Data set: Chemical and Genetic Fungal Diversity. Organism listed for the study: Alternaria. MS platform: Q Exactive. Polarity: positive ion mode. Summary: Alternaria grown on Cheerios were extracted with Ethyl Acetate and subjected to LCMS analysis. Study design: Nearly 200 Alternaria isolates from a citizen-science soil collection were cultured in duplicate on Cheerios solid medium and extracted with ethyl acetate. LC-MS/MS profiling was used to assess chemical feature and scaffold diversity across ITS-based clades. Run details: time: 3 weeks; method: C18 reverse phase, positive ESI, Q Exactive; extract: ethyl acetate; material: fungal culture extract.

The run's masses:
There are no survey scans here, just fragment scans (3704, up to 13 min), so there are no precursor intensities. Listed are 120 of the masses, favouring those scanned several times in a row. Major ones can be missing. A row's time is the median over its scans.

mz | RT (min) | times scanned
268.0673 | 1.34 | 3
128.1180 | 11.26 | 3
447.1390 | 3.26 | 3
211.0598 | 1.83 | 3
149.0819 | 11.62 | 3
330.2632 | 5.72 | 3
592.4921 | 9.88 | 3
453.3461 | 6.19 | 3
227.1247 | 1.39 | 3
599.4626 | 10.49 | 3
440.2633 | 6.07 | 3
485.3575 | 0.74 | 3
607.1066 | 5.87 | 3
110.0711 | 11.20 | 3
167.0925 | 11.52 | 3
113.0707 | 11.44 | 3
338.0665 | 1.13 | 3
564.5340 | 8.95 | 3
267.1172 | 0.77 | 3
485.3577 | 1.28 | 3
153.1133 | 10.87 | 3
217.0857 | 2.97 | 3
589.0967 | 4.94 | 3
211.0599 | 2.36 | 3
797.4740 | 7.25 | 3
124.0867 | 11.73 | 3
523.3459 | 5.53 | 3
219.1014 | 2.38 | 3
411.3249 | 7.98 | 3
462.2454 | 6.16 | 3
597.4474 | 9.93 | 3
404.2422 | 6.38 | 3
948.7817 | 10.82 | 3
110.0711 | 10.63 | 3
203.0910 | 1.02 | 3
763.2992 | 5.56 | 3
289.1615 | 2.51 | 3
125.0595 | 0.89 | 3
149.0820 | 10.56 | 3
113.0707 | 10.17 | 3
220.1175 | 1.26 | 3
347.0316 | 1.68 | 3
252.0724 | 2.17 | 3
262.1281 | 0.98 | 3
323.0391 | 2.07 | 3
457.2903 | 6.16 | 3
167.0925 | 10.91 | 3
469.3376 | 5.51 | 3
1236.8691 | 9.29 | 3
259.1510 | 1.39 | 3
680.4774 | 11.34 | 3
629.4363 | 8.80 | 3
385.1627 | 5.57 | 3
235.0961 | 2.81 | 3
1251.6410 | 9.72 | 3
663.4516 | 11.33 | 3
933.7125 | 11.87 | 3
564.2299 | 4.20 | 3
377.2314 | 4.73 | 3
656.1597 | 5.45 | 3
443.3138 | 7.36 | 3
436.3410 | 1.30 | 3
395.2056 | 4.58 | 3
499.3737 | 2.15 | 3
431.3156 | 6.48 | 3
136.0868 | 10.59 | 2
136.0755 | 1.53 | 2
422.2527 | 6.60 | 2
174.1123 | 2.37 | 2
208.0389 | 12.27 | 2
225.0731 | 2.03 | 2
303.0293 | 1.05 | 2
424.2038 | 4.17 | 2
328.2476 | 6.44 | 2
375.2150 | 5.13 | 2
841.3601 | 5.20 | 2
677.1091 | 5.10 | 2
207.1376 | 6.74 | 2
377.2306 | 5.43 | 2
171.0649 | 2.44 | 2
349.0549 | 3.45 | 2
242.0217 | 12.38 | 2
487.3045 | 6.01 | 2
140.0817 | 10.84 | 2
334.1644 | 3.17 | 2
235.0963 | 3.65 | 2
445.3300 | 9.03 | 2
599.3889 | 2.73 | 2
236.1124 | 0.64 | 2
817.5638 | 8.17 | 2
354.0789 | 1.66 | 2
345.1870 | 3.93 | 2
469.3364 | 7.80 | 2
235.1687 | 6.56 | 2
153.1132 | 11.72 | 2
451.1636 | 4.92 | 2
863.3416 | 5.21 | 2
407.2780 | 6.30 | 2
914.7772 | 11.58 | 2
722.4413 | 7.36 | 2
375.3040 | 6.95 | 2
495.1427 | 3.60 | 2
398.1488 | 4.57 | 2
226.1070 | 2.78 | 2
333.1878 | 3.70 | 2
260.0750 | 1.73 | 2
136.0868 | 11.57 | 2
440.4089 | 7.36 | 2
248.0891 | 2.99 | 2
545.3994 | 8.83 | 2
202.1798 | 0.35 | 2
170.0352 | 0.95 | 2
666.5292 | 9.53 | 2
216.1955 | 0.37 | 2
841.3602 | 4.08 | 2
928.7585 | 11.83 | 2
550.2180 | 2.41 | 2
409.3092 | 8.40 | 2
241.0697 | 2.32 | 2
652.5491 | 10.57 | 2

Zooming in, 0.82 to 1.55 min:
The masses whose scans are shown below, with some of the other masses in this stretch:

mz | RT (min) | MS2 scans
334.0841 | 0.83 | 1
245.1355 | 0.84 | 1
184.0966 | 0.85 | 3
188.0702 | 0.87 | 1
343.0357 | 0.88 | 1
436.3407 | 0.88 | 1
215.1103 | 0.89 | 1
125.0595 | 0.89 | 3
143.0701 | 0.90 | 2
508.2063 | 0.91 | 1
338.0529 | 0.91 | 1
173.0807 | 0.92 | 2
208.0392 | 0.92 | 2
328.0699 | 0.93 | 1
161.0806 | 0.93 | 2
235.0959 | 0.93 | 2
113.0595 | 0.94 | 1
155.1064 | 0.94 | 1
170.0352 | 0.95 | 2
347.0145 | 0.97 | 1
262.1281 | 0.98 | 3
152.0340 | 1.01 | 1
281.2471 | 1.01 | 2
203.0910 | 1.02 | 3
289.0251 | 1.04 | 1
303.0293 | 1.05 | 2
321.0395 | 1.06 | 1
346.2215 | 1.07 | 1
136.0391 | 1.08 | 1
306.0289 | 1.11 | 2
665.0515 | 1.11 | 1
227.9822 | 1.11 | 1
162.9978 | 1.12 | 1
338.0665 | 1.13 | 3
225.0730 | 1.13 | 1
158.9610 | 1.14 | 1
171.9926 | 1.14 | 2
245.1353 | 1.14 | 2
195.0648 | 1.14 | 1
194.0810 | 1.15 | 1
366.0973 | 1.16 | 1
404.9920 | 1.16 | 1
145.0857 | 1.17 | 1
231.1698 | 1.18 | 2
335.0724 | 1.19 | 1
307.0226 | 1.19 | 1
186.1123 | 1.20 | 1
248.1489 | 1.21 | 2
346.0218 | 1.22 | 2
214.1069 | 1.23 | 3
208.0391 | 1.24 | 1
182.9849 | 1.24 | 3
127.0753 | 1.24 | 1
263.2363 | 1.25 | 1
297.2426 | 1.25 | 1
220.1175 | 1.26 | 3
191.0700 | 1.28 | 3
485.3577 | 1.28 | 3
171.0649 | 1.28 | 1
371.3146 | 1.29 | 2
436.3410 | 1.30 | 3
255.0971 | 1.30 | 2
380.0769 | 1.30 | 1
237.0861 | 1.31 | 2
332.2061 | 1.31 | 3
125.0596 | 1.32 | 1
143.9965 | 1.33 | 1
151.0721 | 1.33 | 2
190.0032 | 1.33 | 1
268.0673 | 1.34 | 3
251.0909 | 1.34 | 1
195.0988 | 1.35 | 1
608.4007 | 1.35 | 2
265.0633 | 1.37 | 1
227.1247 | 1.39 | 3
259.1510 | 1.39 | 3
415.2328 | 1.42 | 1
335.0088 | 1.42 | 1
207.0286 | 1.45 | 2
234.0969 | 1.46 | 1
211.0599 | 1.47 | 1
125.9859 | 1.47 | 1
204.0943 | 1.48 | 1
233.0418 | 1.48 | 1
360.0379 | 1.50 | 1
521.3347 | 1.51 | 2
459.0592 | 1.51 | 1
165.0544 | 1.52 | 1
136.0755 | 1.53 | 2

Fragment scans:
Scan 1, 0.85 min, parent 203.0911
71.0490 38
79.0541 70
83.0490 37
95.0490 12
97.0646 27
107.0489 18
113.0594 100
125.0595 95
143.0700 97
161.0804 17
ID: Ion formula C9H15O5+; adduct and structure open.
Peak assignments:
- 161.0804 = C7H13O4+ (C2H2O lost)
- 143.0700 = C7H11O3+ (C2H4O2 lost)
- 125.0595 = C7H9O2+ (C2H6O3 lost)
- 113.0594 = C6H9O2+ (C3H6O3 lost)
- 107.0489 = C7H7O+
- 97.0646 = C6H9O+ (C3H6O4 lost)
- 95.0490 = C6H7O+ (C3H8O4 lost)
- 83.0490 = C5H7O+ (C4H8O4 lost)
- 79.0541 = C6H7+ (C3H8O5 lost)
- 71.0490 = C4H7O+ (C5H8O4 lost)

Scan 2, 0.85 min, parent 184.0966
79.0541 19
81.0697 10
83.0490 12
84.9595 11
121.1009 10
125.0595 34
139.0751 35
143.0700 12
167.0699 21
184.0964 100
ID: Ion formula C9H14NO3+; adduct and structure open.
Peak assignments:
- 184.0964 = precursor
- 167.0699 = C9H11O3+ (NH3 lost)
- 143.0700 = C7H11O3+ (C2H3N lost)
- 139.0751 = C8H11O2+ (CH3NO lost)
- 125.0595 = C7H9O2+ (C2H5NO lost)
- 83.0490 = C5H7O+ (C4H7NO2 lost)
- 81.0697 = C6H9+ (C3H5NO3 lost)
- 79.0541 = C6H7+ (C3H7NO3 lost)

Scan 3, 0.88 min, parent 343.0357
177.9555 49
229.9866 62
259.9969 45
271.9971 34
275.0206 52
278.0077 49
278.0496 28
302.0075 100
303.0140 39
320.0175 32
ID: Formula: undetermined. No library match.

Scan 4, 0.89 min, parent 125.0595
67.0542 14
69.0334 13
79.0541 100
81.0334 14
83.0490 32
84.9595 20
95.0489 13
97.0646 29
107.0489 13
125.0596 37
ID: Ion formula C7H9O2+; adduct and structure open.
Peak assignments:
- 125.0596 = precursor
- 107.0489 = C7H7O+ (H2O lost)
- 97.0646 = C6H9O+ (CO lost)
- 95.0489 = C6H7O+ (CH2O lost)
- 83.0490 = C5H7O+ (C2H2O lost)
- 81.0334 = C5H5O+ (C2H4O lost)
- 79.0541 = C6H7+ (CH2O2 lost)
- 69.0334 = C4H5O+ (C3H4O lost)
- 67.0542 = C5H7+ (C2H2O2 lost)

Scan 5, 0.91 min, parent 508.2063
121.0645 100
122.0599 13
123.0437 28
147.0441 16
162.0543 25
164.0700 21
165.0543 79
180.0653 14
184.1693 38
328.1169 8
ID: Fragments with one fitting formula: 123.0437 C7H7O2+, 122.0599 C7H8NO+, 121.0645 C8H9O+. Formula candidates: C27H30N3O7+ 0.30. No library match.

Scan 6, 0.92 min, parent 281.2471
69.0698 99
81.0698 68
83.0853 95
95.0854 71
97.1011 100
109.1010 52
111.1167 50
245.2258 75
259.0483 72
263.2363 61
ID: Ion formula C18H33O2+; adduct and structure open. Likely class: Fatty Acyls.
Peak assignments:
- 263.2363 = C18H31O+ (H2O lost)
- 245.2258 = C18H29+ (2 H2O lost)
- 111.1167 = C8H15+ (C10H18O2 lost)
- 109.1010 = C8H13+ (C10H20O2 lost)
- 97.1011 = C7H13+ (C11H20O2 lost)
- 95.0854 = C7H11+ (C11H22O2 lost)
- 83.0853 = C6H11+ (C12H22O2 lost)
- 81.0698 = C6H9+
- 69.0698 = C5H9+

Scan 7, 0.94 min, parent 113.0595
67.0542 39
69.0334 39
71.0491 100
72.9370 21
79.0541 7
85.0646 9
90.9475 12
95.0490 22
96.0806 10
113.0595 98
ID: Ion formula C6H9O2+; adduct and structure open.
Peak assignments:
- 113.0595 = precursor
- 95.0490 = C6H7O+ (H2O lost)
- 85.0646 = C5H9O+ (CO lost)
- 71.0491 = C4H7O+ (C2H2O lost)
- 69.0334 = C4H5O+ (C2H4O lost)
- 67.0542 = C5H7+ (CH2O2 lost)

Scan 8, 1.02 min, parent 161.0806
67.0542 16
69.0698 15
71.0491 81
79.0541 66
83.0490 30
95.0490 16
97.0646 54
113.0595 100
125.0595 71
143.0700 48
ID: Ion formula C7H13O4+; adduct and structure open.
Peak assignments:
- 143.0700 = C7H11O3+ (H2O lost)
- 125.0595 = C7H9O2+ (2 H2O lost)
- 113.0595 = C6H9O2+ (CH4O2 lost)
- 97.0646 = C6H9O+ (CH2O2 + H2O lost)
- 95.0490 = C6H7O+
- 83.0490 = C5H7O+ (C2H6O3 lost)
- 79.0541 = C6H7+
- 71.0491 = C4H7O+ (C3H6O3 lost)
- 69.0698 = C5H9+ (C2H4O4 lost)
- 67.0542 = C5H7+ (C2H6O4 lost)

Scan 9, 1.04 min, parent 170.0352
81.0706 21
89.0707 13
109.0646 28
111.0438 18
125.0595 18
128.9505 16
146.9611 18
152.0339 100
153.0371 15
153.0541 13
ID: Fragments with one fitting formula: 109.0646 C7H9O+. Formula: undetermined. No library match.

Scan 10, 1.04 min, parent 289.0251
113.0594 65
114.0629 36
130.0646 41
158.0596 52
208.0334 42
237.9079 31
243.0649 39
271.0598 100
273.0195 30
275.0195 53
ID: Formula: undetermined. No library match.

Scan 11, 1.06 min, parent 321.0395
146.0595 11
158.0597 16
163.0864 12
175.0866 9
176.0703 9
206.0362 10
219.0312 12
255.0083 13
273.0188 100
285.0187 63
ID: [M+H]+ of C12H14Cl2N2O4; a weak lead is NC(=O)c1ccc(C(O)C(CO)NC(=O)C(Cl)Cl)cc1 or something close to it.
Peak assignments:
- 285.0187 = C12H11Cl2N2O2+ (2 H2O lost)
- 273.0188 = C11H11Cl2N2O2+ (CH4O2 lost)
- 255.0083 = C11H9Cl2N2O+
- 219.0312 = C11H8ClN2O+
- 206.0362 = C11H9ClNO+
- 176.0703 = C10H10NO2+ (C2H5Cl2NO2 lost)
- 175.0866 = C10H11N2O+ (C2H4Cl2O3 lost)
- 163.0864 = C9H11N2O+ (C3H4Cl2O3 lost)
- 158.0597 = C10H8NO+
- 146.0595 = C9H8NO+ (C3H7Cl2NO3 lost)
Candidates for C12H14Cl2N2O4 [M+H]+, with the chance of each:
- 36% NC(=O)c1ccc(C(O)C(CO)NC(=O)C(Cl)Cl)cc1
- 3% O=CNc1ccc(C(O)C(CO)NC(=O)C(Cl)Cl)cc1 (in silico)
- 61% other

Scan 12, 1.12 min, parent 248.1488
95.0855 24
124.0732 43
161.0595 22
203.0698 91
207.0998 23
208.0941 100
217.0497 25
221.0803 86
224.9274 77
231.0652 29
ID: Best ion formula, uncertain: C11H22NO5+. The call may need more than this one scan. Some main peaks are unassigned, so the spectrum may be mixed.

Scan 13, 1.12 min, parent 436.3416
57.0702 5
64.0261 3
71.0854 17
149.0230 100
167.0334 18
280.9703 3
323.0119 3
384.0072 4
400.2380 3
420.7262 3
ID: Likely formula C26H42O4 ([M+NH4]+, ion C26H46NO4+). Likely class: Benzene and substituted derivatives.
Peak assignments:
- 167.0334 = C8H7O4+
- 149.0230 = C8H5O3+
- 71.0854 = C5H11+
- 57.0702 = C4H9+
Candidates for C26H42O4 [M+NH4]+, with the chance of each:
- 11% Dinonyl phthalate, CCCCCCCCCOC(=O)c1ccccc1C(=O)OCCCCCCCCC
- 5% Octyl decyl phthalate, CCCCCCCCCCOC(=O)c1ccccc1C(=O)OCCCCCCCC
- 4% 1-O-heptyl 2-O-undecyl benzene-1,2-dicarboxylate, CCCCCCCCCCCOC(=O)c1ccccc1C(=O)OCCCCCCC
- 3% bis(2-ethylheptyl) benzene-1,2-dicarboxylate, CCCCCC(CC)COC(=O)c1ccccc1C(=O)OCC(CC)CCCCC
- 77% other

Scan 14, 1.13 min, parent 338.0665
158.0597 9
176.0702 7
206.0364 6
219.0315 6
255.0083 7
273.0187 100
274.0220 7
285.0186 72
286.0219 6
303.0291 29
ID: Elutes with scan 11, and the two masses fit one molecule, C12H14Cl2N2O4, as [M+H]+ there and [M+NH4]+ here. The ion is then C12H18Cl2N3O4+.
Peak assignments:
- 303.0291 = C12H13Cl2N2O3+ (H2O + NH3 lost)
- 285.0186 = C12H11Cl2N2O2+ (2 H2O + NH3 lost)
- 273.0187 = C11H11Cl2N2O2+
- 255.0083 = C11H9Cl2N2O+
- 219.0315 = C11H8ClN2O+
- 206.0364 = C11H9ClNO+
- 176.0702 = C10H10NO2+
- 158.0597 = C10H8NO+
Candidates for C12H14Cl2N2O4 [M+NH4]+, with the chance of each:
- 18% NC(=O)c1ccc(C(O)C(CO)NC(=O)C(Cl)Cl)cc1
- 12% O=CNc1ccc(C(O)C(CO)NC(=O)C(Cl)Cl)cc1 (in silico)
- 70% other

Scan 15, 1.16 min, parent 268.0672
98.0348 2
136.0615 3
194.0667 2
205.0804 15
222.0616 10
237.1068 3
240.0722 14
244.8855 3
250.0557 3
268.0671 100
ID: Likely formula C9H9N5O5 ([M+H]+, ion C9H10N5O5+).
Peak assignments:
- 268.0671 = precursor
- 250.0557 = C9H8N5O4+ (H2O lost)
- 240.0722 = C8H10N5O4+ (CO lost)
- 222.0616 = C8H8N5O3+ (CH2O2 lost)
- 194.0667 = C7H8N5O2+ (C2H2O3 lost)
- 136.0615 = C5H6N5+ (C4H4O5 lost)
- 98.0348 = C3H4N3O+ (C6H6N2O4 lost)

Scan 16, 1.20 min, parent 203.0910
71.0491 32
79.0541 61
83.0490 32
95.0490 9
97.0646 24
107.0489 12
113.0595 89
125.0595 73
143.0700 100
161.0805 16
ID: Ion formula C9H15O5+; adduct and structure open.
Peak assignments:
- 161.0805 = C7H13O4+ (C2H2O lost)
- 143.0700 = C7H11O3+ (C2H4O2 lost)
- 125.0595 = C7H9O2+ (C2H6O3 lost)
- 113.0595 = C6H9O2+ (C3H6O3 lost)
- 107.0489 = C7H7O+
- 97.0646 = C6H9O+ (C3H6O4 lost)
- 95.0490 = C6H7O+ (C3H8O4 lost)
- 83.0490 = C5H7O+ (C4H8O4 lost)
- 79.0541 = C6H7+ (C3H8O5 lost)
- 71.0491 = C4H7O+ (C5H8O4 lost)

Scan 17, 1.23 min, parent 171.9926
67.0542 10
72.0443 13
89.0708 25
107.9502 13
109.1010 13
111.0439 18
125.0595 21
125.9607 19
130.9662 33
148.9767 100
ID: Likely iron adduct ion: FeC4H8N2O2+. A better scan would help confirm this.

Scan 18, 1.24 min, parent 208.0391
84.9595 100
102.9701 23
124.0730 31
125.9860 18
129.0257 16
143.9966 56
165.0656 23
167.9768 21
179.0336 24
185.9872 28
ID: Reads as inorganic or metal-containing ion. A better scan would help confirm this.

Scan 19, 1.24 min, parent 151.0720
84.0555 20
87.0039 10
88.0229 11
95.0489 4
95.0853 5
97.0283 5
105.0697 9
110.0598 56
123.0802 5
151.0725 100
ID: Fragments with one fitting formula: 110.0598 C6H8NO+, 95.0853 C7H11+, 95.0489 C6H7O+, 84.0555 C3H6N3+. Formula: undetermined. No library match.

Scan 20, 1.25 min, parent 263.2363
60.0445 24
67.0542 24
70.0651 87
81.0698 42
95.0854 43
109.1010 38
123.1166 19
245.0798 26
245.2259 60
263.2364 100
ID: Mass differences fit H2O to 245.2259. Fragments with one fitting formula: 123.1166 C9H15+, 109.1010 C8H13+, 95.0854 C7H11+, 81.0698 C6H9+, 67.0542 C5H7+, 60.0445 C2H6NO+. Formula: undetermined. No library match.

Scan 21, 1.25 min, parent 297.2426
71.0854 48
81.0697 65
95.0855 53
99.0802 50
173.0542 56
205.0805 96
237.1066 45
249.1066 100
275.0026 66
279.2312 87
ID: Ion formula C18H33O3+; adduct and structure open.
Peak assignments:
- 279.2312 = C18H31O2+ (H2O lost)
- 99.0802 = C6H11O+ (C12H22O2 lost)
- 95.0855 = C7H11+
- 81.0697 = C6H9+
- 71.0854 = C5H11+

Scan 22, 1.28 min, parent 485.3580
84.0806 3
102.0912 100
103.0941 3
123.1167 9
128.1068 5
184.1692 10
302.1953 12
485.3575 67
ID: Likely CC1(C)CC(OC(=O)CCC(=O)OC2CC(C)(C)N(CCO)C(C)(C)C2)CC(C)(C)N1CCO (C26H48N2O6, [M+H]+). Likely class: Piperidines.
Peak assignments:
- 485.3575 = precursor
- 302.1953 = C15H28NO5+ (C11H21NO lost)
- 184.1692 = C11H22NO+
- 128.1068 = C7H14NO+
- 123.1167 = C9H15+
- 102.0912 = C5H12NO+
Candidates for C26H48N2O6 [M+H]+, with the chance of each:
- 72% CC1(C)CC(OC(=O)CCC(=O)OC2CC(C)(C)N(CCO)C(C)(C)C2)CC(C)(C)N1CCO
- 4% CCON1C(C)(C)CC(OC(=O)CCC(=O)OC2CC(C)(C)N(OCC)C(C)(C)C2)CC1(C)C
- 24% other

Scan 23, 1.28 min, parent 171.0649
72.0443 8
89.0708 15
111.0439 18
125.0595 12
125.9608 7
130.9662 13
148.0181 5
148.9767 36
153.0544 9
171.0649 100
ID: Best ion formula, uncertain: C8H11O4+.

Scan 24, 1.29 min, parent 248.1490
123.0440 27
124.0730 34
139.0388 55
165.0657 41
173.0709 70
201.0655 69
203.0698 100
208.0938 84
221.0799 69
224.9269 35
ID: Best ion formula, uncertain: C11H22NO5+. A better scan would help confirm this. Some main peaks are unassigned, so the spectrum may be mixed.

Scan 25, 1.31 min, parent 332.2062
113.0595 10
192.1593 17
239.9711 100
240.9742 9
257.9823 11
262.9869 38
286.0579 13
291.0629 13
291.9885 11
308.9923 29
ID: Best ion formula, uncertain: C16H30NO6+. A better scan would help confirm this. Some main peaks are unassigned, so the spectrum may be mixed.

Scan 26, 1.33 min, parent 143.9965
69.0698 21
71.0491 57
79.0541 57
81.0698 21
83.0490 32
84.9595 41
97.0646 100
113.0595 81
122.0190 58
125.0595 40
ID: Formula: undetermined. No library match.

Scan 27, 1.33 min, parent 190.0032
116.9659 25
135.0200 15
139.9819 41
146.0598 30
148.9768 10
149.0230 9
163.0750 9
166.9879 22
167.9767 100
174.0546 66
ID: Reads as inorganic or metal-containing ion.

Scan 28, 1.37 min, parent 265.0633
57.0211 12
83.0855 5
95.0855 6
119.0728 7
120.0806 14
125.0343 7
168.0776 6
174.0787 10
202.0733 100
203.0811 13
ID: Formula candidates: C12H13N2O3S+ 0.85. Top candidate: [M+H]+ of C12H12N2O3S. Under C12H13N2O3S+: peaks explained: 203.0811 C11H11N2O2+, 125.0343 C5H5N2O2+, 120.0806 C8H10N+. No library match.

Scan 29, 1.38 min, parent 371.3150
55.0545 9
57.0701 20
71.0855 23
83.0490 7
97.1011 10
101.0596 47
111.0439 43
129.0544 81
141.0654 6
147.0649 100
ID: Tentative: Di(2-ethylhexyl) adipate (C22H42O4, [M+H]+), CCCCC(CC)COC(=O)CCCCC(=O)OCC(CC)CCCC, or a close isomer. Compound class: Lipids and lipid-like molecules / Fatty Acyls.
Peak assignments:
- 147.0649 = C6H11O4+
- 129.0544 = C6H9O3+
- 111.0439 = C6H7O2+
- 101.0596 = C5H9O2+
- 71.0855 = C5H11+
- 57.0701 = C4H9+
- 55.0545 = C4H7+

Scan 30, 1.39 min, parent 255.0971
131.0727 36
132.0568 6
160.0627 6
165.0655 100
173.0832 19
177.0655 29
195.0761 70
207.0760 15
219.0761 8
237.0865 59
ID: Ion formula C11H15N2O5+; adduct and structure open. Likely class: Benzene and substituted derivatives.
Peak assignments:
- 237.0865 = C11H13N2O4+ (H2O lost)
- 219.0761 = C11H11N2O3+ (2 H2O lost)
- 207.0760 = C10H11N2O3+ (CH4O2 lost)
- 195.0761 = C9H11N2O3+ (C2H4O2 lost)
- 177.0655 = C9H9N2O2+ (C2H6O3 lost)
- 165.0655 = C8H9N2O2+ (C3H6O3 lost)
- 131.0727 = C9H9N+•

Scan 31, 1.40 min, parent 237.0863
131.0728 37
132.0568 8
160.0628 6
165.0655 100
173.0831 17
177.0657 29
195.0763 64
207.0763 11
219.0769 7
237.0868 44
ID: Best ion formula, uncertain: C11H13N2O4+.
Peak assignments:
- 237.0868 = precursor
- 219.0769 = C11H11N2O3+ (H2O lost)
- 207.0763 = C10H11N2O3+ (CH2O lost)
- 195.0763 = C9H11N2O3+ (C2H2O lost)
- 177.0657 = C9H9N2O2+ (C2H4O2 lost)
- 165.0655 = C8H9N2O2+ (C3H4O2 lost)
- 131.0728 = C9H9N+•

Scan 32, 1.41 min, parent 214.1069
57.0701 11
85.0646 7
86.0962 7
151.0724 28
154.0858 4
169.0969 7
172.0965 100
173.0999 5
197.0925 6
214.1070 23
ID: Ion formula C10H16NO4+; adduct and structure open.
Peak assignments:
- 214.1070 = precursor
- 172.0965 = C8H14NO3+ (C2H2O lost)
- 154.0858 = C8H12NO2+ (C2H4O2 lost)
- 86.0962 = C5H12N+ (C5H4O4 lost)
- 85.0646 = C5H9O+ (C5H7NO3 lost)
- 57.0701 = C4H9+ (C6H7NO4 lost)

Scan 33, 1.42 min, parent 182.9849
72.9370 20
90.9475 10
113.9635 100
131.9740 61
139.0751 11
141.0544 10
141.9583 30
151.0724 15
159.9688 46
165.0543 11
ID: Reads as inorganic or metal-containing ion.

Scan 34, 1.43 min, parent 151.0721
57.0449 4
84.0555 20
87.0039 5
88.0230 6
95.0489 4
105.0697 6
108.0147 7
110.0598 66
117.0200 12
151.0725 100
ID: Fragments with one fitting formula: 110.0598 C6H8NO+, 95.0489 C6H7O+, 84.0555 C3H6N3+, 57.0449 C2H5N2+. Formula: undetermined. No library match.

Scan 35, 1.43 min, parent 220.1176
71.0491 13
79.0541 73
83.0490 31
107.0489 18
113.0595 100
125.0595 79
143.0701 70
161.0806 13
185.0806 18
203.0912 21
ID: Ion formula C9H18NO5+; adduct and structure open.
Peak assignments:
- 203.0912 = C9H15O5+ (NH3 lost)
- 185.0806 = C9H13O4+ (H2O + NH3 lost)
- 161.0806 = C7H13O4+ (C2H5NO lost)
- 143.0701 = C7H11O3+ (C2H7NO2 lost)
- 125.0595 = C7H9O2+
- 113.0595 = C6H9O2+ (C3H9NO3 lost)
- 107.0489 = C7H7O+
- 83.0490 = C5H7O+ (C4H11NO4 lost)
- 79.0541 = C6H7+
- 71.0491 = C4H7O+ (C5H11NO4 lost)

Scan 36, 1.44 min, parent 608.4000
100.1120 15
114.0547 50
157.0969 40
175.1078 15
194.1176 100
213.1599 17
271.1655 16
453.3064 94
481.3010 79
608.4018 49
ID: Likely formula C31H53N5O7 ([M+H]+, ion C31H54N5O7+). Likely class: Peptidomimetics.
Peak assignments:
- 608.4018 = precursor
- 481.3010 = C24H41N4O6+ (C7H13NO lost)
- 453.3064 = C23H41N4O5+ (C8H13NO2 lost)
- 271.1655 = C13H23N2O4+
- 213.1599 = C11H21N2O2+
- 194.1176 = C11H16NO2+
- 175.1078 = C7H15N2O3+
- 157.0969 = C7H13N2O2+
- 114.0547 = C5H8NO2+
- 100.1120 = C6H14N+
Candidates for C31H53N5O7 [M+H]+, with the chance of each:
- 7% CCC(C)C1NC(=O)C2CCCN2C(=O)C(C(C)CC)OC(=O)CCNC(=O)C(C)N(C)C(=O)C(C(C)CC)N(C)C1=O
- 6% CCC(C)C1N=C(O)C2CCCN2C(=O)C(CC(C)C)OC(=O)CCN=C(O)C(C)N(C)C(=O)C(C(C)CC)N(C)C1=O
- 87% other

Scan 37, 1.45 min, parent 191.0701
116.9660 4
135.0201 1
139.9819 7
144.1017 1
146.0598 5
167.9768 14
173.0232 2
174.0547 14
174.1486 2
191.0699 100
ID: Best ion formula, uncertain: C11H11O3+. A better scan would help confirm this.

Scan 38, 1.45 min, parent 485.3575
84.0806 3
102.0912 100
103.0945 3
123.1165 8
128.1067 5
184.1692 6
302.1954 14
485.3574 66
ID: Likely CC1(C)CC(OC(=O)CCC(=O)OC2CC(C)(C)N(CCO)C(C)(C)C2)CC(C)(C)N1CCO (C26H48N2O6, [M+H]+). Likely class: Piperidines.
Peak assignments:
- 485.3574 = precursor
- 302.1954 = C15H28NO5+ (C11H21NO lost)
- 184.1692 = C11H22NO+
- 128.1067 = C7H14NO+
- 123.1165 = C9H15+
- 102.0912 = C5H12NO+
Candidates for C26H48N2O6 [M+H]+, with the chance of each:
- 72% CC1(C)CC(OC(=O)CCC(=O)OC2CC(C)(C)N(CCO)C(C)(C)C2)CC(C)(C)N1CCO
- 4% CCON1C(C)(C)CC(OC(=O)CCC(=O)OC2CC(C)(C)N(OCC)C(C)(C)C2)CC1(C)C
- 24% other

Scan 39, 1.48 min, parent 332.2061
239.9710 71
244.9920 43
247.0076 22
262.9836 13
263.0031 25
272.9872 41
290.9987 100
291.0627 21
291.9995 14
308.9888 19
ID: Best ion formula, uncertain: C16H30NO6+. A better scan would help confirm this. Some main peaks are unassigned, so the spectrum may be mixed.

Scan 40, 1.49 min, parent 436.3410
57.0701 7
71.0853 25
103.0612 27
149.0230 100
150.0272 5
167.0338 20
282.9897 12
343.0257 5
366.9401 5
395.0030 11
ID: [M+NH4]+ of C26H42O4; a weak lead is Diisononyl phthalate, CC(C)CCCCCCOC(=O)c1ccccc1C(=O)OCCCCCCC(C)C or something close to it. Likely class: Benzene and substituted derivatives. A better scan would help confirm this.
Peak assignments:
- 167.0338 = C8H7O4+
- 149.0230 = C8H5O3+
- 71.0853 = C5H11+
- 57.0701 = C4H9+
Candidates for C26H42O4 [M+NH4]+, with the chance of each:
- 41% Diisononyl phthalate, CC(C)CCCCCCOC(=O)c1ccccc1C(=O)OCCCCCCC(C)C
- 5% bis(3,5,5-trimethylhexyl) benzene-1,3-dicarboxylate, CC(CCOC(=O)c1cccc(C(=O)OCCC(C)CC(C)(C)C)c1)CC(C)(C)C
- 4% bis(7-methyloctyl) benzene-1,4-dicarboxylate, CC(C)CCCCCCOC(=O)c1ccc(C(=O)OCCCCCCC(C)C)cc1
- 4% bis(2-ethylheptyl) benzene-1,4-dicarboxylate, CCCCCC(CC)COC(=O)c1ccc(C(=O)OCC(CC)CCCCC)cc1
- 4% Dinonyl phthalate, CCCCCCCCCOC(=O)c1ccccc1C(=O)OCCCCCCCCC
- 42% other

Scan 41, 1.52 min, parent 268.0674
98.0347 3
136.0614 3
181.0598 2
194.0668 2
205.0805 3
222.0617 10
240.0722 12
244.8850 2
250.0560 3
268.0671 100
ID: Likely formula C9H9N5O5 ([M+H]+, ion C9H10N5O5+).
Peak assignments:
- 268.0671 = precursor
- 250.0560 = C9H8N5O4+ (H2O lost)
- 240.0722 = C8H10N5O4+ (CO lost)
- 222.0617 = C8H8N5O3+ (CH2O2 lost)
- 194.0668 = C7H8N5O2+ (C2H2O3 lost)
- 181.0598 = C8H9N2O3+ (CHN3O2 lost)
- 136.0614 = C5H6N5+ (C4H4O5 lost)
- 98.0347 = C3H4N3O+ (C6H6N2O4 lost)

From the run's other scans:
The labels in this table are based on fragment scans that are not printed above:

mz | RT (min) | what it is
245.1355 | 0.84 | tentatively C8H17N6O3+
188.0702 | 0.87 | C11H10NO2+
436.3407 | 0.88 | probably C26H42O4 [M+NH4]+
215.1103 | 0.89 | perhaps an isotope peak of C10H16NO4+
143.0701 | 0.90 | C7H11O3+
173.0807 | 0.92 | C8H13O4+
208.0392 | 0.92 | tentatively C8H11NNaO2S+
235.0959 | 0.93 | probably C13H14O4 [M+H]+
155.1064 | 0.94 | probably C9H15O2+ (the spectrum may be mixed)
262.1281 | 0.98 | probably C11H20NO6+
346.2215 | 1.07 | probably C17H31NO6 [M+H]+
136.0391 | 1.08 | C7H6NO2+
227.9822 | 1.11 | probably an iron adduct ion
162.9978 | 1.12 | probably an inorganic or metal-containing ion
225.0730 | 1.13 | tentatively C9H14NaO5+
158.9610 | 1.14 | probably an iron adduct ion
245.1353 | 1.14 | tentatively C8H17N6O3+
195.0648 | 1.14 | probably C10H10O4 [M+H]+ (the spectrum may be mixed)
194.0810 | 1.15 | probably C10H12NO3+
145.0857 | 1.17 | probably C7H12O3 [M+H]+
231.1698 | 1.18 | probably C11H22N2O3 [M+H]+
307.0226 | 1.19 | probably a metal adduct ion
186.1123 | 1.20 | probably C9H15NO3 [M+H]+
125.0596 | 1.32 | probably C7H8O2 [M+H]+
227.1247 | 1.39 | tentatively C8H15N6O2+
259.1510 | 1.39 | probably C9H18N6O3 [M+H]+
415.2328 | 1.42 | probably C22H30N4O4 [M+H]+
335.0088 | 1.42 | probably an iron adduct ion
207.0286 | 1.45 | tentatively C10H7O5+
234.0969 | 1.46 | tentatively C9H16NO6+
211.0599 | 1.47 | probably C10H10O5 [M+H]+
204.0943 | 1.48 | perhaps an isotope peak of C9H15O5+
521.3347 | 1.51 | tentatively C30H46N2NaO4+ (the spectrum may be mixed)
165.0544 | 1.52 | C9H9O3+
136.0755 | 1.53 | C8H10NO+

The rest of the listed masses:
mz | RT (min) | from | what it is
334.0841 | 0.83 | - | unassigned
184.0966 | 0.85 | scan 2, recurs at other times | C9H14NO3+ (perhaps background, or a peak's tail)
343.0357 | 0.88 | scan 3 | unassigned
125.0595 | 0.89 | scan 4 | C7H9O2+
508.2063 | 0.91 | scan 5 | unassigned
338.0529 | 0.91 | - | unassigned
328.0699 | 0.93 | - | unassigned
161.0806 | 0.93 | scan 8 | C7H13O4+
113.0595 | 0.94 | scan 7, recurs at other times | C6H9O2+ (perhaps background, or a peak's tail)
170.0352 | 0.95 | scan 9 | unassigned
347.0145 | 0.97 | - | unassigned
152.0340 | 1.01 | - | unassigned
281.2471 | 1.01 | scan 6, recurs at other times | C18H33O2+ (perhaps background, or a peak's tail)
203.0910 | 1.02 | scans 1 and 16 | C9H15O5+
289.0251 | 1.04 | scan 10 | unassigned
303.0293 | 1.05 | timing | probably [M+H-H2O]+ of the molecule that gives 321.0395 (tentatively NC(=O)c1ccc(C(O)C(CO)NC(=O)C(Cl)Cl)cc1 or an isomer)
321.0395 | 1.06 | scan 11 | tentatively NC(=O)c1ccc(C(O)C(CO)NC(=O)C(Cl)Cl)cc1 or an isomer, C12H14Cl2N2O4 [M+H]+
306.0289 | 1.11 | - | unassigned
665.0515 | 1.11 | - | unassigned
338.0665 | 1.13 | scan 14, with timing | probably [M+NH4]+ of the molecule that gives 321.0395 (tentatively NC(=O)c1ccc(C(O)C(CO)NC(=O)C(Cl)Cl)cc1 or an isomer)
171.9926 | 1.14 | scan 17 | probably an iron adduct ion
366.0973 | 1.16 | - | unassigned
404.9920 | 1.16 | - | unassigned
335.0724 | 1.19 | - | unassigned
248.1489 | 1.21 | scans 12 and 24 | tentatively C11H22NO5+ (the spectrum may be mixed)
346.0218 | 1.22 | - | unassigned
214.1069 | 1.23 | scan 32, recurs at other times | C10H16NO4+ (perhaps background, or a peak's tail)
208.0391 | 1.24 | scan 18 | probably an inorganic or metal-containing ion
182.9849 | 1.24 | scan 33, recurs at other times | probably an inorganic or metal-containing ion (perhaps background, or a peak's tail)
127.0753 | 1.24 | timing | probably [M+H-H2O]+ of the molecule that gives 145.0857 (C7H12O3)
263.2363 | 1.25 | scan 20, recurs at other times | unassigned (perhaps background, or a peak's tail)
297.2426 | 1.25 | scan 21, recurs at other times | C18H33O3+ (perhaps background, or a peak's tail)
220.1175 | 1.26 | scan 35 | C9H18NO5+
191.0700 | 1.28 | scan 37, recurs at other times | tentatively C11H11O3+ (perhaps background, or a peak's tail)
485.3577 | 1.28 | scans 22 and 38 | likely CC1(C)CC(OC(=O)CCC(=O)OC2CC(C)(C)N(CCO)C(C)(C)C2)CC(C)(C)N1CCO, C26H48N2O6 [M+H]+, usually a lab contaminant
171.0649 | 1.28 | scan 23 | tentatively C8H11O4+
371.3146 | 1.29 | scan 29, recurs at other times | tentatively Di(2-ethylhexyl) adipate or an isomer, C22H42O4 [M+H]+, usually a lab contaminant (perhaps background, or a peak's tail)
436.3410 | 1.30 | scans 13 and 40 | tentatively Diisononyl phthalate or an isomer, C26H42O4 [M+NH4]+, usually a lab contaminant
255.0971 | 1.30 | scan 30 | C11H15N2O5+
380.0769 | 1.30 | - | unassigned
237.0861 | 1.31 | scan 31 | tentatively C11H13N2O4+
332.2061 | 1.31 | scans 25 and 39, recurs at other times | tentatively C16H30NO6+ (the spectrum may be mixed) (perhaps background, or a peak's tail)
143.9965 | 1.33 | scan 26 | unassigned
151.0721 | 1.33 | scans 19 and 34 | unassigned
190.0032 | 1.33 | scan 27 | probably an inorganic or metal-containing ion
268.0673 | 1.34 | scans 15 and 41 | probably C9H9N5O5 [M+H]+
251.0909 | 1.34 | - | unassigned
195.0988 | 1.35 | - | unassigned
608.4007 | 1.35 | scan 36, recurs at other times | probably C31H53N5O7 [M+H]+ (perhaps background, or a peak's tail)
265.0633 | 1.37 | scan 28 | unassigned
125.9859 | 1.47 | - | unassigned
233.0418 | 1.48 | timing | probably [M+Na]+ of the molecule that gives 211.0599 (C10H10O5)
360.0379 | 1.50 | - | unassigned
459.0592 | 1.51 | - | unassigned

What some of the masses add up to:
- At 1.06 min, 3 masses probably come from one molecule, tentatively NC(=O)c1ccc(C(O)C(CO)NC(=O)C(Cl)Cl)cc1 or an isomer (C12H14Cl2N2O4): 321.0395 [M+H]+, 338.0665 [M+NH4]+ and 303.0293 [M+H-H2O]+.
- At 1.17 min, 2 masses probably come from one molecule, C7H12O3: 145.0857 [M+H]+ and 127.0753 [M+H-H2O]+.
- At 1.47 min, 2 masses probably come from one molecule, C10H10O5: 211.0599 [M+H]+ and 233.0418 [M+Na]+.